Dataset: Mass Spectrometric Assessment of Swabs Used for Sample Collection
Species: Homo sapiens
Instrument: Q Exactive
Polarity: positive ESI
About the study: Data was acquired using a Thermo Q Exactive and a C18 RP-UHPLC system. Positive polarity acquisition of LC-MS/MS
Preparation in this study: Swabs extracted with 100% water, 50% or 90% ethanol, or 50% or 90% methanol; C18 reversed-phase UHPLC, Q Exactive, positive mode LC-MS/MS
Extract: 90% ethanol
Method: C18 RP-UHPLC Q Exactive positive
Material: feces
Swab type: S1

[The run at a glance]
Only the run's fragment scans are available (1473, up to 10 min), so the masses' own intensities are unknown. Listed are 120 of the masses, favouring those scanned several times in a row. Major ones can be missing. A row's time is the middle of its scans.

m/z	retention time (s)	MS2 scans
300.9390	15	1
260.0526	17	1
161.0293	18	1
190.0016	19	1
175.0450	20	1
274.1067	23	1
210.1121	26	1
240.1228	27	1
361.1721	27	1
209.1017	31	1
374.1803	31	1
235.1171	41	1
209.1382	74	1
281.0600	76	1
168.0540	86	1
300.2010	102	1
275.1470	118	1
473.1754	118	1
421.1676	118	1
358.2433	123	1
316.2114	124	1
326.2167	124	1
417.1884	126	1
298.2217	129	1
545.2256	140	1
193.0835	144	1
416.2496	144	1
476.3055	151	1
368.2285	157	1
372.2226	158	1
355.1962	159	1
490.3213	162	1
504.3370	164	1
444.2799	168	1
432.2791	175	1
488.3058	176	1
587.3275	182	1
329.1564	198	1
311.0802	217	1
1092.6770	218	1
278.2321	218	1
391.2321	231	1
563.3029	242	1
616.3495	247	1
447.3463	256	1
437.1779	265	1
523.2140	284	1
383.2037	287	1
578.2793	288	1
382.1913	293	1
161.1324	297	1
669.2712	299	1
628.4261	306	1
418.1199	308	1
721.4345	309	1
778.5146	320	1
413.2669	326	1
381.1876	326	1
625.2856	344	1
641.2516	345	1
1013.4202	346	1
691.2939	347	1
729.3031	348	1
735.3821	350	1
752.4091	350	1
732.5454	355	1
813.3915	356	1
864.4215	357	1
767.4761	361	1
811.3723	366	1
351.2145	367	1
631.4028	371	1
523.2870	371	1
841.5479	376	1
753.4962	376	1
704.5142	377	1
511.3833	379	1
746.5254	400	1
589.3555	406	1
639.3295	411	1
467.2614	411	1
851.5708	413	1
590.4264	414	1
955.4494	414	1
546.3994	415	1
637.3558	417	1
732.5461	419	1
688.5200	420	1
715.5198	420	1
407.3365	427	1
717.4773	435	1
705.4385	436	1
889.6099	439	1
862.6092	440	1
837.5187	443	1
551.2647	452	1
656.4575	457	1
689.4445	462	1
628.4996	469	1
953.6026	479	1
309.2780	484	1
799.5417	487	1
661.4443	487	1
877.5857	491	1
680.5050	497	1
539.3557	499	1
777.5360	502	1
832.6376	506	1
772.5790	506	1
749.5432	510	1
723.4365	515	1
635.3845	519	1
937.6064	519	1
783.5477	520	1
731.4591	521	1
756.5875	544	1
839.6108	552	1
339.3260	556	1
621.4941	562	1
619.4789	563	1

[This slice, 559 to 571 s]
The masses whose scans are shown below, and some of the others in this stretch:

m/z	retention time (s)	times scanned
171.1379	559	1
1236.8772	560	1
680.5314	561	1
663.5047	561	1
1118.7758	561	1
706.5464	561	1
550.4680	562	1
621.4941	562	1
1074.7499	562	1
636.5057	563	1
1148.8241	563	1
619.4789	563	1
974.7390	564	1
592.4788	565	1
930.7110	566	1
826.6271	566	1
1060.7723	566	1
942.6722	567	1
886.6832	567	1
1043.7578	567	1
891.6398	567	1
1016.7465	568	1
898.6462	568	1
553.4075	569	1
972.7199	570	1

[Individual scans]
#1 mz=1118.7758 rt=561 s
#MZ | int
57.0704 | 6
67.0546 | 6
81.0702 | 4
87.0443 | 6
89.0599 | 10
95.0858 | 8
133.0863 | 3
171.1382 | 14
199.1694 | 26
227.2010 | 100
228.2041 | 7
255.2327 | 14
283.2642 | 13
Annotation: Low-mass fragments fit 171.1382 C10H19O2+, 95.0858 C7H11+, 89.0599 C4H9O2+, 87.0443 C4H7O2+, 67.0546 C5H7+, 57.0704 C4H9+. No formula scored well. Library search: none.

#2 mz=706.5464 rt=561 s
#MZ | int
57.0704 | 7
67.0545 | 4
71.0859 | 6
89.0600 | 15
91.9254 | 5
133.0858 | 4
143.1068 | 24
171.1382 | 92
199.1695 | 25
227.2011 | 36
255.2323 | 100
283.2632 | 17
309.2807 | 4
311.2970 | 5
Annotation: Best ion formula, uncertain: C38H76NO10+. Another ion of the same compound would help confirm this. Confidence 0.56.
Peaks:
  283.2632 C18H35O2+
  255.2323 C16H31O2+
  227.2011 C14H27O2+
  199.1695 C12H23O2+
  171.1382 C10H19O2+
  143.1068 C8H15O2+
  71.0859 C5H11+
  57.0704 C4H9+

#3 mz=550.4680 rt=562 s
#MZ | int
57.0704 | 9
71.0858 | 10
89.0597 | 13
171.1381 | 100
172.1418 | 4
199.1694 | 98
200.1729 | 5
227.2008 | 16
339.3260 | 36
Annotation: Best ion formula, uncertain: C30H64NO7+. Another ion of the same compound would help confirm this. Confidence 0.57.
Peaks:
  227.2008 C14H27O2+
  199.1694 C12H23O2+
  171.1381 C10H19O2+
  71.0858 C5H11+
  57.0704 C4H9+

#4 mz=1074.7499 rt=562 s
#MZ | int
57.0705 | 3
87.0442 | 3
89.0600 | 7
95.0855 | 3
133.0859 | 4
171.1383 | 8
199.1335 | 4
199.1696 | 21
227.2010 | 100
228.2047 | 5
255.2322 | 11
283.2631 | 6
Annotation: Low-mass fragments fit 171.1383 C10H19O2+, 89.0600 C4H9O2+. No formula scored well. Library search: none.

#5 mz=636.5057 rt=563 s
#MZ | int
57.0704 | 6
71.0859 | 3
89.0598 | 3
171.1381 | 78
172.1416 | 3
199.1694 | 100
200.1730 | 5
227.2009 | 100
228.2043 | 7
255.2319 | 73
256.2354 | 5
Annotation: [M+NH4]+ of C34H66O9; probably CCCCCCCCCCCC(=O)OCCOCCOCCOCCOCCOCCOC(=O)CCCCCCCCC or a near isomer. Confidence 0.72.
Peaks:
  255.2319 C16H31O2+
  227.2009 C14H27O2+
  199.1694 C12H23O2+
  171.1381 C10H19O2+
  57.0704 C4H9+

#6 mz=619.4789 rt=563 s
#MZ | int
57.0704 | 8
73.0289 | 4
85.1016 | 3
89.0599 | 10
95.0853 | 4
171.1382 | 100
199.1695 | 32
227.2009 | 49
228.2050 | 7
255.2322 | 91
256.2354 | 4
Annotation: Elutes with scan 5, and together they fit one molecule, C34H66O9, as [M+NH4]+ there and [M+H]+ here. Going by this scan only: Low-mass fragments fit 171.1382 C10H19O2+, 89.0599 C4H9O2+, 57.0704 C4H9+. Ranked ion formulas (unconfirmed): C34H67O9+ 0.40; C35H63N4O5+ 0.21. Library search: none.

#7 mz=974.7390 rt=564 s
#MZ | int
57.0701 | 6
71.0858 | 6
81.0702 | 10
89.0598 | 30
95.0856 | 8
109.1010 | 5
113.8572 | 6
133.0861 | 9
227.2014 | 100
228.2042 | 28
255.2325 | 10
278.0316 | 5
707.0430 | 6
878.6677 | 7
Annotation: Low-mass fragments fit 109.1010 C8H13+, 95.0856 C7H11+, 89.0598 C4H9O2+, 81.0702 C6H9+, 71.0858 C5H11+, 57.0701 C4H9+. Often a marker: 89.0598 (polyethylene glycol unit); isomers are possible. No formula scored well. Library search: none.

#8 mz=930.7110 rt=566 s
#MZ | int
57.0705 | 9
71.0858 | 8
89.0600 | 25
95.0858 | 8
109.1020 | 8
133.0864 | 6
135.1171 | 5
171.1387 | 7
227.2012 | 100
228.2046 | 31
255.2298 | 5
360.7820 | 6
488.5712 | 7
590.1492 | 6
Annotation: Low-mass fragments fit 171.1387 C10H19O2+, 135.1171 C10H15+, 109.1020 C8H13+, 95.0858 C7H11+, 89.0600 C4H9O2+, 71.0858 C5H11+, 57.0705 C4H9+. Often a marker: 89.0600 (polyethylene glycol unit); isomers are possible. No formula scored well. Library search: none.

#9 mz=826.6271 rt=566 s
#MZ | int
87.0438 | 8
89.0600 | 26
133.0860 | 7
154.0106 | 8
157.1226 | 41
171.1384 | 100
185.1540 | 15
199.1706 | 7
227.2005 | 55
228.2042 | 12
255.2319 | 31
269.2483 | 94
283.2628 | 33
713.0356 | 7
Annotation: Low-mass fragments fit 171.1384 C10H19O2+, 157.1226 C9H17O2+, 89.0600 C4H9O2+, 87.0438 C4H7O2+. Often a marker: 89.0600 (polyethylene glycol unit); isomers are possible. No formula scored well. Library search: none.

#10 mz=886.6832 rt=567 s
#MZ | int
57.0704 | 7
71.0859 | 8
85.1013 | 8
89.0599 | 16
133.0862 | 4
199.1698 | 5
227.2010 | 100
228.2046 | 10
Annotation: Low-mass fragments fit 89.0599 C4H9O2+, 85.1013 C6H13+, 71.0859 C5H11+, 57.0704 C4H9+. Often a marker: 89.0599 (polyethylene glycol unit); isomers are possible. No formula scored well. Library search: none.

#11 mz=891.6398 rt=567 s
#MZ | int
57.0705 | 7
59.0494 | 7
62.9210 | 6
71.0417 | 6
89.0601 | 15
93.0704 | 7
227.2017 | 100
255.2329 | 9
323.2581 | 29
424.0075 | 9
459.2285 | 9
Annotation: Low-mass fragments fit 93.0704 C7H9+, 89.0601 C4H9O2+, 59.0494 C3H7O+, 57.0705 C4H9+. Often a marker: 89.0601 (polyethylene glycol unit); isomers are possible. No formula scored well. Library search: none.

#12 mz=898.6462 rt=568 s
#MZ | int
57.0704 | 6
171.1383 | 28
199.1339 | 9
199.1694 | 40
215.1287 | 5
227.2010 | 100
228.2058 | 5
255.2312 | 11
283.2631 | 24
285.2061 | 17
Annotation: Best ion formula, uncertain: C46H92NO15+. Confidence 0.68.
Peaks:
  285.2061 C16H29O4+
  283.2631 C18H35O2+
  255.2312 C16H31O2+
  227.2010 C14H27O2+
  215.1287 C11H19O4+
  199.1694 C12H23O2+
  199.1339 C11H19O3+
  171.1383 C10H19O2+
  57.0704 C4H9+

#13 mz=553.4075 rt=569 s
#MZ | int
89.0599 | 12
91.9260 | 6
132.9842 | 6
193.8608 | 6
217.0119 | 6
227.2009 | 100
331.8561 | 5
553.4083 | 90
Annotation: C30H58NaO7+; most likely C30H58O7 as [M+Na]+. No structure assigned. Another ion of the same compound would help confirm this. Confidence 0.85.
Peaks:
  553.4083 precursor
  227.2009 C14H27O2+

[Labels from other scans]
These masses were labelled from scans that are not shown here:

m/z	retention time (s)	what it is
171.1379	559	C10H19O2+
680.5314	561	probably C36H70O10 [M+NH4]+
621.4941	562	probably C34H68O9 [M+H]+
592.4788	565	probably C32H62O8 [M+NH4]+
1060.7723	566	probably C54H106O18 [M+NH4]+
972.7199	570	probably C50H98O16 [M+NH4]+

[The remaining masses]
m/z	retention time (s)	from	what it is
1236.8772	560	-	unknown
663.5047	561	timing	probably [M+H]+ of the molecule that gives 680.5314 (C36H70O10)
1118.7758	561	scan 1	unknown
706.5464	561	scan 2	tentatively C38H76NO10+
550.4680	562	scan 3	tentatively C30H64NO7+
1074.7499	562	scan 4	unknown
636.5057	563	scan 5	likely CCCCCCCCCCCC(=O)OCCOCCOCCOCCOCCOCCOC(=O)CCCCCCCCC or an isomer, C34H66O9 [M+NH4]+, usually a lab contaminant
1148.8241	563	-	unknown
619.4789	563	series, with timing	probably [M+H]+ of the molecule that gives 636.5057 (C34H66O9), usually a lab contaminant
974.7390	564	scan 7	unknown
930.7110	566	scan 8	unknown
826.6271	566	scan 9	unknown
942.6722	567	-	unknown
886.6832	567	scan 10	unknown
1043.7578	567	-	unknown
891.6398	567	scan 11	unknown
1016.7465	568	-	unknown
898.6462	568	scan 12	tentatively C46H92NO15+
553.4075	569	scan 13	probably C30H58O7 [M+Na]+

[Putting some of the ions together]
- At 561 s, 2 masses probably come from one molecule, C36H70O10: 680.5314 [M+NH4]+ and 663.5047 [M+H]+.
- At 563 s, 2 masses probably come from one molecule, likely CCCCCCCCCCCC(=O)OCCOCCOCCOCCOCCOCCOC(=O)CCCCCCCCC or an isomer (C34H66O9), usually a lab contaminant: 636.5057 [M+NH4]+ and 619.4789 [M+H]+.